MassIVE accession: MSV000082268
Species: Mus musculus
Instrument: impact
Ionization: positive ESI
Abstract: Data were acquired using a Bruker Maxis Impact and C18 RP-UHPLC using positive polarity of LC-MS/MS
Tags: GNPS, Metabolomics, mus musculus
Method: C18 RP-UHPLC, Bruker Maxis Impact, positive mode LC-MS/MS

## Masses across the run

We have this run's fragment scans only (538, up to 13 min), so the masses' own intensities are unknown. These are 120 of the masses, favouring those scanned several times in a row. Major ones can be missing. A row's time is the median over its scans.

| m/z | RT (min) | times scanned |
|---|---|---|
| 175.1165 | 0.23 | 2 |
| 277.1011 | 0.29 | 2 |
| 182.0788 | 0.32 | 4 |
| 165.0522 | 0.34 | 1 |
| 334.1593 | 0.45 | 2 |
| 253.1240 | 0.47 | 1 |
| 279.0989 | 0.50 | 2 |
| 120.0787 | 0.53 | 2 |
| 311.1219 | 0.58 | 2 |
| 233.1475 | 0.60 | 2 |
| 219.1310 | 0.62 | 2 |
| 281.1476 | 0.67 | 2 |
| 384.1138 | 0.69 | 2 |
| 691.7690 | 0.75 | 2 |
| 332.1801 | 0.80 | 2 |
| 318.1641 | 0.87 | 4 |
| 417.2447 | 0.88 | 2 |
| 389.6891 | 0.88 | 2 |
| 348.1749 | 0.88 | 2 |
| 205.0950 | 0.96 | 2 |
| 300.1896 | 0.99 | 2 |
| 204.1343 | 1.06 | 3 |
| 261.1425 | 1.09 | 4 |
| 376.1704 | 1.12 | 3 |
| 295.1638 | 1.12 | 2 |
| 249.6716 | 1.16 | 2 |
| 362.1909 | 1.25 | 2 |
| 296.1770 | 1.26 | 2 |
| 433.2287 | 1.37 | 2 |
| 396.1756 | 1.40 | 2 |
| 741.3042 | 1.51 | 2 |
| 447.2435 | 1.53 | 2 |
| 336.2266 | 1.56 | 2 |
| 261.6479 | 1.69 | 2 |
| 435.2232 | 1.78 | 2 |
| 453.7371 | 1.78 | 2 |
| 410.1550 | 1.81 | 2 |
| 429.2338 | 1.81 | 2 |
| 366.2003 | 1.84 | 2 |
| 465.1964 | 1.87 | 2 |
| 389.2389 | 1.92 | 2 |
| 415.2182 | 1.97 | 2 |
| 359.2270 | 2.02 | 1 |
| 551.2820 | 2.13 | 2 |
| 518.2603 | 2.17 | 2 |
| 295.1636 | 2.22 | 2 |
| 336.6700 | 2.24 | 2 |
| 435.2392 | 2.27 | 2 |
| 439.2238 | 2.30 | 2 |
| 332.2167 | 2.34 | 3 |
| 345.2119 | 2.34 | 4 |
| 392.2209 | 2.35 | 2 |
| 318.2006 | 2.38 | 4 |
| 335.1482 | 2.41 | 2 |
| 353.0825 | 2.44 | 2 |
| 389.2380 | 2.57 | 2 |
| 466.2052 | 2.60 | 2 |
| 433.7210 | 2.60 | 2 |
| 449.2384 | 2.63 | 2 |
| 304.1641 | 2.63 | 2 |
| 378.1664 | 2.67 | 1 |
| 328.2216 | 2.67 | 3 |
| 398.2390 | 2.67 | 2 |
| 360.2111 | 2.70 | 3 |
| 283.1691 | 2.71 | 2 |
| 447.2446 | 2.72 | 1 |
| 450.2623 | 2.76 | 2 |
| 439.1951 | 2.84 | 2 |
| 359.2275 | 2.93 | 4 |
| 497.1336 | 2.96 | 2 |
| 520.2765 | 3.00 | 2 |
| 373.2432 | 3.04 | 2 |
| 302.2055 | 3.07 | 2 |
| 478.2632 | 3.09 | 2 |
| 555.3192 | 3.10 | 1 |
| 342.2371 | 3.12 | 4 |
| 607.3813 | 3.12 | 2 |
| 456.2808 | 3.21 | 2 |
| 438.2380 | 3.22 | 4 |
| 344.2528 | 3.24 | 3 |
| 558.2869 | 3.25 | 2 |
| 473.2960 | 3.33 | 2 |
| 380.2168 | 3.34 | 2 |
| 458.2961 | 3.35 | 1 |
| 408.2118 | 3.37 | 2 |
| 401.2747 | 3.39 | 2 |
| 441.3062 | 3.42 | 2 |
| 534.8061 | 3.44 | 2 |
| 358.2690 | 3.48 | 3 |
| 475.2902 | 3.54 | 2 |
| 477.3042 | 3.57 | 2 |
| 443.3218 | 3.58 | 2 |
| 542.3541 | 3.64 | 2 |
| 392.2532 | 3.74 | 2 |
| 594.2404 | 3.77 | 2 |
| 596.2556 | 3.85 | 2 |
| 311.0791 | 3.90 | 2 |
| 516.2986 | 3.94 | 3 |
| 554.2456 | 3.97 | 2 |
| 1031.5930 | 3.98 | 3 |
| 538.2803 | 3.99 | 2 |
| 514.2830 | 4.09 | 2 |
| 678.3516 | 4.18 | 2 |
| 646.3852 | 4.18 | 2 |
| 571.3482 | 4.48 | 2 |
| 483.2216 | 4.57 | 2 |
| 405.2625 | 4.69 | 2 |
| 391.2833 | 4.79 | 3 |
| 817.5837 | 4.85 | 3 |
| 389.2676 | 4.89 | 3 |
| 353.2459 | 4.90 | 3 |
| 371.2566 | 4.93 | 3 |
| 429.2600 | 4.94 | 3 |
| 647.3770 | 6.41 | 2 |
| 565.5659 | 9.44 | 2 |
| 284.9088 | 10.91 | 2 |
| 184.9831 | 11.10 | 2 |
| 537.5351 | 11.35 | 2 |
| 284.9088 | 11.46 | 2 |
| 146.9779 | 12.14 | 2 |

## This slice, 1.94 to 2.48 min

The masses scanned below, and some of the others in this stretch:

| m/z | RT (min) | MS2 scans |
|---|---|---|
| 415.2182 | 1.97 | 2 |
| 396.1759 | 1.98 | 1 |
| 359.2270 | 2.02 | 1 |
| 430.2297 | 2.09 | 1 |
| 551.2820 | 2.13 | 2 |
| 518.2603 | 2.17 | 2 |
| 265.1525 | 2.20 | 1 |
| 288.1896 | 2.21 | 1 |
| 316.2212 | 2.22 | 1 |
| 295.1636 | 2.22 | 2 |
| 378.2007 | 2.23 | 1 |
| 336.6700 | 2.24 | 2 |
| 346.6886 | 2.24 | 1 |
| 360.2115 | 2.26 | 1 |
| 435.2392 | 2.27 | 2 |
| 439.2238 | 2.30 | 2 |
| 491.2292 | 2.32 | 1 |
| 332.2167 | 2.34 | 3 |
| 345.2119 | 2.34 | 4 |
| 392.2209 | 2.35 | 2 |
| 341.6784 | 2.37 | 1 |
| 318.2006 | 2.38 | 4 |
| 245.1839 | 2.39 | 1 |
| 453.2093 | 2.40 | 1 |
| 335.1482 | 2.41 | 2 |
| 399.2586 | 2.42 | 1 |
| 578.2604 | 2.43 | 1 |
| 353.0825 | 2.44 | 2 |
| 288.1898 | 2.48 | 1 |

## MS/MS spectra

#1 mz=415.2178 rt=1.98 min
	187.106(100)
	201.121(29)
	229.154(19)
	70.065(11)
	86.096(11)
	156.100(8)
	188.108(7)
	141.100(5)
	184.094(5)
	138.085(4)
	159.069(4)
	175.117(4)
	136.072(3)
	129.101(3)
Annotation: Ion C18H31N4O7+, likely [M+H]+ of C18H30N4O7; structure open. Estimated probability 0.98. Likely class: Polypeptides.
Candidates for C18H30N4O7 [M+H]+, with the chance of each: 8% CCC(C)C(NC(=O)C(N)CC(=O)O)C(=O)N1CCCC1C(=O)NC(C)C(=O)O (in silico); 4% CC(C)CC(NC(=O)C(N)CC(=O)O)C(=O)N1CCCC1C(=O)NC(C)C(=O)O (in silico); 88% something else
Fragment ions: 70.065 = C4H8N+; 86.096 = C5H12N+; 141.100 = C7H13N2O+; 156.100 = C8H14NO2+; 184.094 = C9H14NO3+; 187.106 = C8H15N2O3+; 201.121 = C9H17N2O3+; 229.154 = C11H21N2O3+

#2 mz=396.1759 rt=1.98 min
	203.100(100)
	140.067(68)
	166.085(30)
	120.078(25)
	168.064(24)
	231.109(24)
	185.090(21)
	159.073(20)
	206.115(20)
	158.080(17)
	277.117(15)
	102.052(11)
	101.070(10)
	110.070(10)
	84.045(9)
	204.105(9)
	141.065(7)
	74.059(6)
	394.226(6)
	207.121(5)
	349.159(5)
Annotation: [M+H]+ of C18H25N3O7; a weak lead is Thr-Glu-Phe, CC(O)C(N)C(=O)NC(CCC(=O)O)C(=O)NC(Cc1ccccc1)C(=O)O or something close to it. Estimated probability 0.63.
Fragment ions: 74.059 = C3H8NO+; 84.045 = C4H6NO+; 101.070 = C4H9N2O+; 110.070 = C5H8N3+; 141.065 = C6H9N2O2+; 158.080 = C7H12NO3+; 166.085 = C9H12NO2+; 168.064 = C8H10NO3+; 185.090 = C8H13N2O3+; 203.100 = C8H15N2O4+; 206.115 = C12H16NO2+; 231.109 = C13H15N2O2+; 277.117 = C14H17N2O4+

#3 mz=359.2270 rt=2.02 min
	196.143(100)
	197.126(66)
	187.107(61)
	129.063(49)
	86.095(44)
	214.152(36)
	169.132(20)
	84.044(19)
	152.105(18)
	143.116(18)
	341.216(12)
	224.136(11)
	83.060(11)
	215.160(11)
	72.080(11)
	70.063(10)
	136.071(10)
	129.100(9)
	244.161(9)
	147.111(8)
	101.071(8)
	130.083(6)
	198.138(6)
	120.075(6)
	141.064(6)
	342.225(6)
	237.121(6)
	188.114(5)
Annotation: Ion C16H31N4O5+, likely [M+H]+ of C16H30N4O5; structure open. Estimated probability 0.96.
Fragment ions: 70.063 = C4H8N+; 72.080 = C4H10N+; 83.060 = C4H7N2+; 84.044 = C4H6NO+; 86.095 = C5H12N+; 101.071 = C4H9N2O+; 129.100 = C6H13N2O+; 141.064 = C6H9N2O2+; 143.116 = C7H15N2O+; 147.111 = C6H15N2O2+; 152.105 = C9H14NO+; 169.132 = C9H17N2O+; 187.107 = C8H15N2O3+; 196.143 = C10H18N3O+; 197.126 = C10H17N2O2+; 214.152 = C10H20N3O2+; 224.136 = C11H18N3O2+; 341.216 = C16H29N4O4+ (loss of H2O)

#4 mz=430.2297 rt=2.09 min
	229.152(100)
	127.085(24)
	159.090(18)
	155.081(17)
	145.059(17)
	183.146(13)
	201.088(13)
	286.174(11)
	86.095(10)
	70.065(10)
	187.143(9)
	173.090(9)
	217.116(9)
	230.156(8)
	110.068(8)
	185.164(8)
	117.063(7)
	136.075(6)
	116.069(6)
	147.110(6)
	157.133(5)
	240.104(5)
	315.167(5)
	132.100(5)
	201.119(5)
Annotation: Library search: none. Formula: undetermined. Small ions: 157.133 C8H17N2O+, 147.110 C6H15N2O2+, 145.059 C5H9N2O3+, 116.069 C5H10NO2+, 86.095 C5H12N+, 70.065 C4H8N+.

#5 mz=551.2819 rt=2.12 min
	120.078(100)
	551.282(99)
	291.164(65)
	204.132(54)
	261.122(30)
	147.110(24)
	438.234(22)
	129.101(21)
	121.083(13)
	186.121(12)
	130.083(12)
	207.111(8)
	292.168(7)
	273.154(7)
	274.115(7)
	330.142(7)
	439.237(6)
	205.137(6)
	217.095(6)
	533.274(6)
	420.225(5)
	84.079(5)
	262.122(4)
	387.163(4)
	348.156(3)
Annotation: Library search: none. Tentative formulas, best first: C25H39N6O8+, score 0.11. Small ions: 147.110 C6H15N2O2+.

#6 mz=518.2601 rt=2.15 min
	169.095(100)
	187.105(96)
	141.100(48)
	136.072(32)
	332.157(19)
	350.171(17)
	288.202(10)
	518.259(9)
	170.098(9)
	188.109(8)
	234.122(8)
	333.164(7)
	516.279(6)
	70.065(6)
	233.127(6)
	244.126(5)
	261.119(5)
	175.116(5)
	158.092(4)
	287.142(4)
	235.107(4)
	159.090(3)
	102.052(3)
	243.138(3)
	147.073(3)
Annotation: Ion C25H36N5O7+, likely [M+H]+ of C25H35N5O7; structure open. Estimated probability 0.95. Likely class: Polypeptides.
Candidates for C25H35N5O7 [M+H]+, with the chance of each: 8% CC(N)C(=O)N1CCCC1C(=O)NC(Cc1ccc(O)cc1)C(=O)N1CCCC1C(=O)NC(C)C(=O)O (in silico); 3% CC(NC(=O)C1CCCN1C(=O)C(C)NC(=O)C1CCCN1C(=O)C(N)Cc1ccc(O)cc1)C(=O)O (in silico); 89% something else
Fragment ions: 70.065 = C4H8N+; 141.100 = C7H13N2O+; 169.095 = C8H13N2O2+; 175.116 = C6H15N4O2+; 187.105 = C8H15N2O3+; 233.127 = C13H17N2O2+; 234.122 = C12H16N3O2+; 244.126 = C10H18N3O4+; 332.157 = C17H22N3O4+; 350.171 = C22H24NO3+; 518.259 = precursor

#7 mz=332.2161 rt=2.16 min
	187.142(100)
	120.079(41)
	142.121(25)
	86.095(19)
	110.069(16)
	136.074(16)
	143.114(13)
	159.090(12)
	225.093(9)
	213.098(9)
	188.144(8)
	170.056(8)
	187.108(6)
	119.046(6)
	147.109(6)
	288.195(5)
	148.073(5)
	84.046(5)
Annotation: Ion C15H30N3O5+, likely [M+H]+ of C15H29N3O5; structure open. This scan alone may not settle the call. Estimated probability 0.92.
Candidates for C15H29N3O5 [M+H]+, with the chance of each: 6% Thr-Leu-Val, CC(C)CC(NC(=O)C(N)C(C)O)C(=O)NC(C(=O)O)C(C)C; 6% Thr-Ile-Val, CCC(C)C(NC(=O)C(N)C(C)O)C(=O)NC(C(=O)O)C(C)C; 88% something else
Fragment ions: 86.095 = C5H12N+; 110.069 = C5H8N3+; 142.121 = C8H16NO+; 148.073 = C9H10NO+; 159.090 = C10H11N2+; 187.108 = C13H15O+; 187.142 = C9H19N2O2+

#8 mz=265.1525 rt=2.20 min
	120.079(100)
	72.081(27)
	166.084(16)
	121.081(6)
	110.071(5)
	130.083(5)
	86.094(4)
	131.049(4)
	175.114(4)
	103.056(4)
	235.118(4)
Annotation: Ion C14H21N2O3+, likely [M+H]+ of C14H20N2O3; structure open. Estimated probability 0.99. Likely class: Carboxylic acids and derivatives.
Candidates for C14H20N2O3 [M+H]+, with the chance of each: 10% Valylphenylalanine, CC(C)C(N)C(=O)NC(Cc1ccccc1)C(=O)O; 90% something else
Fragment ions: 72.081 = C4H10N+; 86.094 = C5H12N+; 131.049 = C9H7O+; 166.084 = C9H12NO2+ (loss of C5H9NO)

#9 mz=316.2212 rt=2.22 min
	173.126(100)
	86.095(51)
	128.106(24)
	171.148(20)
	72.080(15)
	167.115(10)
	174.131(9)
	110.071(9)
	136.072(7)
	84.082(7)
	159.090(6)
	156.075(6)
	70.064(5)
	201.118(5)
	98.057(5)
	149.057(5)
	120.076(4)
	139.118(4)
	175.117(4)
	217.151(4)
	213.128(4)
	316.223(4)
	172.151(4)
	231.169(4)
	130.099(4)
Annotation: Ion C15H30N3O4+, likely [M+H]+ of C15H29N3O4; structure open. Estimated probability 0.95.
Fragment ions: 70.064 = C4H8N+; 72.080 = C4H10N+; 86.095 = C5H12N+; 110.071 = C5H8N3+; 128.106 = C7H14NO+; 156.075 = C6H10N3O2+; 159.090 = C10H11N2+; 167.115 = C9H15N2O+; 171.148 = C9H19N2O+; 173.126 = C8H17N2O2+; 316.223 = precursor

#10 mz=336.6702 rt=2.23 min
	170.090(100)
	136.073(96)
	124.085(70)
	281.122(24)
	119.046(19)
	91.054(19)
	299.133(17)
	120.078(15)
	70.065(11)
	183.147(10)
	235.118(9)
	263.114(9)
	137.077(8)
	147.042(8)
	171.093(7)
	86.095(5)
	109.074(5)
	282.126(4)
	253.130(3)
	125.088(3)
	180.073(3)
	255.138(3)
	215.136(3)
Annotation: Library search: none. Formula: undetermined. Small ions: 91.054 C7H7+, 70.065 C4H8N+. Often a marker: 91.054 (benzyl or tropylium); isomers are possible.

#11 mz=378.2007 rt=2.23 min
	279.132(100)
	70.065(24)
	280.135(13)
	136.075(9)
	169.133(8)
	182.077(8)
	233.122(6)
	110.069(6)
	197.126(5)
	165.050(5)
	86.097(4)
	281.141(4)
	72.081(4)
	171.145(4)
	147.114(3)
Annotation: [M+H]+ of C19H27N3O5; a weak lead is Val-Pro-Tyr, CC(C)C(N)C(=O)N1CCCC1C(=O)NC(Cc1ccc(O)cc1)C(=O)O or something close to it. Estimated probability 0.68. Likely class: Carboxylic acids and derivatives.
Fragment ions: 70.065 = C4H8N+; 86.097 = C5H12N+; 110.069 = C5H8N3+; 169.133 = C9H17N2O+; 197.126 = C10H17N2O2+; 279.132 = C14H19N2O4+ (loss of C5H9NO)

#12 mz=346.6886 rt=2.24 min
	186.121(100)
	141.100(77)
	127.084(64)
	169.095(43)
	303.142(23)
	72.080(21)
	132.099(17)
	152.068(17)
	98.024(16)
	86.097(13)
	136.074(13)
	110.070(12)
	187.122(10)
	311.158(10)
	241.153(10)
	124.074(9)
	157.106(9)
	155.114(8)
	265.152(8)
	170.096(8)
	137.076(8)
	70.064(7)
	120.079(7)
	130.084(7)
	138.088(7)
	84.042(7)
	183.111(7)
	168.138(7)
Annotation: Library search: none. Formula: undetermined. Small ions: 98.024 C4H4NO2+, 72.080 C4H10N+, 70.064 C4H8N+.

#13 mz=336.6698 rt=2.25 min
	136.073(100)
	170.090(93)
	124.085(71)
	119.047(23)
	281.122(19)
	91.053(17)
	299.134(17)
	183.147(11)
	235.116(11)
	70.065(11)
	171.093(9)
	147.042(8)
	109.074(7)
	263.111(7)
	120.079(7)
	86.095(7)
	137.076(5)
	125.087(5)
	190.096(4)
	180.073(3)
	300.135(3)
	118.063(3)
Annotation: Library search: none. Formula: undetermined. Small ions: 91.053 C7H7+, 86.095 C5H12N+, 70.065 C4H8N+. Often a marker: 91.053 (benzyl or tropylium); isomers are possible.

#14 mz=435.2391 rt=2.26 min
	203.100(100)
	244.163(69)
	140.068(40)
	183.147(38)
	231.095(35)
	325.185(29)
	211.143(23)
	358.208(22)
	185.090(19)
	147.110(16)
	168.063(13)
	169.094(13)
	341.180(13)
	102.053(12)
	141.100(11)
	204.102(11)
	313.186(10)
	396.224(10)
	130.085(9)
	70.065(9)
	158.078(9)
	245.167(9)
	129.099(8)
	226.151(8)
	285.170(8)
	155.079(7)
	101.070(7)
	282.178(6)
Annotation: Likely magnesium adduct ion: MgC15H38N3O8Na+. Estimated probability 0.59.

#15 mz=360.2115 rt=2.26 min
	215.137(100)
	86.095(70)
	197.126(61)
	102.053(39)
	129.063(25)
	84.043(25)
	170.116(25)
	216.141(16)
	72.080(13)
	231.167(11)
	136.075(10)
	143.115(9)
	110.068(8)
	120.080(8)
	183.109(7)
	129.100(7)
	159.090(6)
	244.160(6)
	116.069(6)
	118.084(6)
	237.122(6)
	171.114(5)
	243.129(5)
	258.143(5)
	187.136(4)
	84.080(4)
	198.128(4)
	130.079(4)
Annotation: [M+H]+ of C16H29N3O6; a weak lead is Glu-Ile-Val, CCC(C)C(NC(=O)C(N)CCC(=O)O)C(=O)NC(C(=O)O)C(C)C or something close to it. Estimated probability 0.51. Likely class: Polypeptides.
Candidates for C16H29N3O6 [M+H]+, with the chance of each: 34% Glu-Ile-Val, CCC(C)C(NC(=O)C(N)CCC(=O)O)C(=O)NC(C(=O)O)C(C)C; 9% Glu-Leu-Val, CC(C)CC(NC(=O)C(N)CCC(=O)O)C(=O)NC(C(=O)O)C(C)C; 57% something else
Fragment ions: 72.080 = C4H10N+; 84.043 = C4H6NO+; 84.080 = C5H10N+; 86.095 = C5H12N+; 102.053 = C4H8NO2+; 116.069 = C5H10NO2+; 118.084 = C5H12NO2+; 129.100 = C6H13N2O+; 159.090 = C10H11N2+; 170.116 = C9H16NO2+; 171.114 = C13H15+; 197.126 = C10H17N2O2+; 215.137 = C10H19N2O3+; 231.167 = C11H23N2O3+; 258.143 = C11H20N3O4+

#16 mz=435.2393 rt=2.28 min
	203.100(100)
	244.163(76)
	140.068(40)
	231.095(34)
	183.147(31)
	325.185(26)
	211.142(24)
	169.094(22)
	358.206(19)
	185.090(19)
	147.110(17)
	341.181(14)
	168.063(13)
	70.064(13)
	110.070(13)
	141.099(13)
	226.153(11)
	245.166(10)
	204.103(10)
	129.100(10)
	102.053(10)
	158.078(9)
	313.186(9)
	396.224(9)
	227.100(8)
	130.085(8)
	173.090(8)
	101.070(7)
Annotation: Likely magnesium adduct ion: MgC15H38N3O8Na+. Estimated probability 0.59.

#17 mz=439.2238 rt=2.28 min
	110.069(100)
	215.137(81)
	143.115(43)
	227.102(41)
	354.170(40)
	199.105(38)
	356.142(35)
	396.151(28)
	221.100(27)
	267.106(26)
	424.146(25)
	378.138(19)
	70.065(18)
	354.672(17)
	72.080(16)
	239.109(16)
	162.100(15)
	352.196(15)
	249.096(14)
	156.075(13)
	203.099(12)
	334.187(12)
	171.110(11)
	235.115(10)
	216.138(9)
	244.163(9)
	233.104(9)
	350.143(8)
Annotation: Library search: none. Formula: undetermined. Small ions: 72.080 C4H10N+, 70.065 C4H8N+. Often a marker: 70.065 (proline immonium); isomers are possible.

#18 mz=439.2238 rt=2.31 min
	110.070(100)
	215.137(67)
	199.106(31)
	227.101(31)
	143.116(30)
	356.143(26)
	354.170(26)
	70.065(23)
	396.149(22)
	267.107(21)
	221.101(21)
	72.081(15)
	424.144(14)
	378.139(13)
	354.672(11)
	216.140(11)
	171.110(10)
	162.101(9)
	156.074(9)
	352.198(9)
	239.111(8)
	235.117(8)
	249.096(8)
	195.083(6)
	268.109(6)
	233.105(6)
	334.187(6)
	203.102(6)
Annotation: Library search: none. Formula: undetermined. Small ions: 72.081 C4H10N+, 70.065 C4H8N+. Often a marker: 70.065 (proline immonium); isomers are possible.

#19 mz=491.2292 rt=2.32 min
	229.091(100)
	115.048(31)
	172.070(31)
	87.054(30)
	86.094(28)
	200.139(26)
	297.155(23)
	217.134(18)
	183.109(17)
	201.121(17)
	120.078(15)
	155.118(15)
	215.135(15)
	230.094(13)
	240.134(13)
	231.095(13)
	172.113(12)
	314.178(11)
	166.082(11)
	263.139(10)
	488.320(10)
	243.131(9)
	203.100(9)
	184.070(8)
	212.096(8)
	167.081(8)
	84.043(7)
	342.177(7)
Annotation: Ion C19H35N6O7S+, likely [M+H]+ of C19H34N6O7S; structure open. Estimated probability 0.88. Likely class: Polypeptides.
Fragment ions: 84.043 = C4H6NO+; 86.094 = C5H12N+; 87.054 = C3H7N2O+; 167.081 = C8H11N2O2+; 172.070 = C6H10N3O3+; 172.113 = C9H18NS+; 184.070 = C7H10N3O3+; 201.121 = C9H17N2O3+; 203.100 = C8H15N2O4+; 217.134 = C10H21N2OS+; 229.091 = C8H13N4O4+; 342.177 = C11H28N5O5S+

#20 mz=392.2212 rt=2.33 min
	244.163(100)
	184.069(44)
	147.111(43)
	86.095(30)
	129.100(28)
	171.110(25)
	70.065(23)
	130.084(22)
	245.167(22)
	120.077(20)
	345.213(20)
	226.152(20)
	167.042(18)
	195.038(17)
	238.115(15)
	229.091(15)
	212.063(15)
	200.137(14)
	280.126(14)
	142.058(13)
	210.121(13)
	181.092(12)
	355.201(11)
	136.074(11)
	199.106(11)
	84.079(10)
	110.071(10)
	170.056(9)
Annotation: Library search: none. Formula: undetermined. Small ions: 147.111 C6H15N2O2+, 86.095 C5H12N+, 84.079 C5H10N+, 70.065 C4H8N+. Often a marker: 86.095 (leucine or isoleucine immonium), 70.065 (proline immonium); isomers are possible.

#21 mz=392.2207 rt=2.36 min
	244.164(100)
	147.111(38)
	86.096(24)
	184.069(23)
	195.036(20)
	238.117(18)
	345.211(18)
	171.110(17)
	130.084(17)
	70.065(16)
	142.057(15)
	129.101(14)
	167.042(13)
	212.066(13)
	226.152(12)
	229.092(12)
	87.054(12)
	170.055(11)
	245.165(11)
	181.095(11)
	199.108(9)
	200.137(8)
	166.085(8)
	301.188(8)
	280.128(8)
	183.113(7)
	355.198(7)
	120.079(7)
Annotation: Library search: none. Formula: undetermined. Small ions: 87.054 C3H7N2O+, 86.096 C5H12N+, 70.065 C4H8N+. Often a marker: 86.096 (leucine or isoleucine immonium), 70.065 (proline immonium); isomers are possible.

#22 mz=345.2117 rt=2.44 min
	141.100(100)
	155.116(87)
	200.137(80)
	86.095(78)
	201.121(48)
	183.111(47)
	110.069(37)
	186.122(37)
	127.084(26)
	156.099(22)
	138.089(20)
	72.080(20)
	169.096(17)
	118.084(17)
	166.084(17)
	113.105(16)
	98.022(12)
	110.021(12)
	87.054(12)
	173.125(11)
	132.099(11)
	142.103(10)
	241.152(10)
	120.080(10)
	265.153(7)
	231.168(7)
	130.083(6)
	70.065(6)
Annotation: Ion C15H29N4O5+, likely [M+H]+ of C15H28N4O5; structure open. Estimated probability 0.96.
Candidates for C15H28N4O5 [M+H]+, with the chance of each: 19% Asn-Val-Leu, CC(C)CC(NC(=O)C(NC(=O)C(N)CC(N)=O)C(C)C)C(=O)O; 5% Asn-Val-Ile, CCC(C)C(NC(=O)C(NC(=O)C(N)CC(N)=O)C(C)C)C(=O)O; 76% something else
Fragment ions: 70.065 = C4H8N+; 72.080 = C4H10N+; 86.095 = C5H12N+; 87.054 = C3H7N2O+; 98.022 = C4H4NO2+; 113.105 = C6H13N2+; 118.084 = C5H12NO2+; 127.084 = C6H11N2O+; 138.089 = C8H12NO+; 141.100 = C7H13N2O+; 155.116 = C8H15N2O+; 166.084 = C9H12NO2+; 169.096 = C8H13N2O2+; 183.111 = C9H15N2O2+; 186.122 = C8H16N3O2+; 200.137 = C9H18N3O2+; 201.121 = C9H17N2O3+; 231.168 = C11H23N2O3+; 241.152 = C12H21N2O3+; 265.153 = C14H21N2O3+

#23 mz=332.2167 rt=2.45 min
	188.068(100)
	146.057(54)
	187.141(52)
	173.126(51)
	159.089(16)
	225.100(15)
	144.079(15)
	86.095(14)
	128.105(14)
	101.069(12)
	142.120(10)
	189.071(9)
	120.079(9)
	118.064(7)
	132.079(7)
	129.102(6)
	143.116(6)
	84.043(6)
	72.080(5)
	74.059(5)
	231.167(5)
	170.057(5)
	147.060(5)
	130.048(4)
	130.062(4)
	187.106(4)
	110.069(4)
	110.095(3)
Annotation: Ion C15H30N3O5+, likely [M+H]+ of C15H29N3O5; structure open. Estimated probability 0.96.
Candidates for C15H29N3O5 [M+H]+, with the chance of each: 13% Thr-Val-Leu, CC(C)CC(NC(=O)C(NC(=O)C(N)C(C)O)C(C)C)C(=O)O; 7% Thr-Val-Ile, CCC(C)C(NC(=O)C(NC(=O)C(N)C(C)O)C(C)C)C(=O)O; 80% something else
Fragment ions: 72.080 = C4H10N+; 74.059 = C3H8NO+; 84.043 = C4H6NO+; 86.095 = C5H12N+; 101.069 = C4H9N2O+; 118.064 = C8H8N+; 128.105 = C7H14NO+; 129.102 = C6H13N2O+; 130.048 = C5H8NO3+; 132.079 = C9H10N+; 142.120 = C8H16NO+; 143.116 = C7H15N2O+; 144.079 = C10H10N+; 146.057 = C9H8NO+; 159.089 = C10H11N2+; 173.126 = C8H17N2O2+; 187.141 = C9H19N2O2+; 231.167 = C11H23N2O3+

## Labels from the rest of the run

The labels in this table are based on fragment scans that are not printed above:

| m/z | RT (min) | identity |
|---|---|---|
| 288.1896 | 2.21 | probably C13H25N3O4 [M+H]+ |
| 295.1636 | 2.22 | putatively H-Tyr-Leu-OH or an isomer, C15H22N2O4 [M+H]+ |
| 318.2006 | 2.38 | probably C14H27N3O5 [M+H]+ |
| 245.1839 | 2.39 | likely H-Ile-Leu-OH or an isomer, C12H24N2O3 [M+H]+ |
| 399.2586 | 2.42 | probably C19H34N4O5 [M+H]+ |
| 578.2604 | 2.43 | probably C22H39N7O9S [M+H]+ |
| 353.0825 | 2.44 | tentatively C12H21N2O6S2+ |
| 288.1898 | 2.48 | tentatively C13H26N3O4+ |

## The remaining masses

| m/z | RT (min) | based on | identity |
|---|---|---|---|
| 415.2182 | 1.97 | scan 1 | probably C18H30N4O7 [M+H]+ |
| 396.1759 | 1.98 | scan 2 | tentatively Thr-Glu-Phe or an isomer, C18H25N3O7 [M+H]+ |
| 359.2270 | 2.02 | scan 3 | probably C16H30N4O5 [M+H]+ |
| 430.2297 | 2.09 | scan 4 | unknown |
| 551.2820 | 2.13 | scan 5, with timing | probably [2M+Na]+ of the molecule that gives 265.1525 (C14H20N2O3) |
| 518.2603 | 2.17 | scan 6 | probably C25H35N5O7 [M+H]+ |
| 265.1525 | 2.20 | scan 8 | probably C14H20N2O3 [M+H]+ |
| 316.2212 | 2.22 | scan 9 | probably C15H29N3O4 [M+H]+ |
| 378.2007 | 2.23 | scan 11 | tentatively Val-Pro-Tyr or an isomer, C19H27N3O5 [M+H]+ |
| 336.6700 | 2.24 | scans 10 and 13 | unknown |
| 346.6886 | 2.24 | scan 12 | unknown |
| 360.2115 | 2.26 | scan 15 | tentatively Glu-Ile-Val or an isomer, C16H29N3O6 [M+H]+ |
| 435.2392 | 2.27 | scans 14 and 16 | probably a magnesium adduct ion |
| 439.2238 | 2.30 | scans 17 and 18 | unknown |
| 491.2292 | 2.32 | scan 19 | probably C19H34N6O7S [M+H]+ |
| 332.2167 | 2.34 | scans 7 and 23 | probably C15H29N3O5 [M+H]+ |
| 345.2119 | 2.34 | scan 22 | probably C15H28N4O5 [M+H]+ |
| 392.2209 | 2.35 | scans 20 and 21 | unknown |
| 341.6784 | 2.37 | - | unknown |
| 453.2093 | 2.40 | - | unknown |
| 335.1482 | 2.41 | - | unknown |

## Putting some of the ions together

- At 2.20 min, 2 masses probably come from one molecule, C14H20N2O3: 265.1525 [M+H]+ and 551.2820 [2M+Na]+.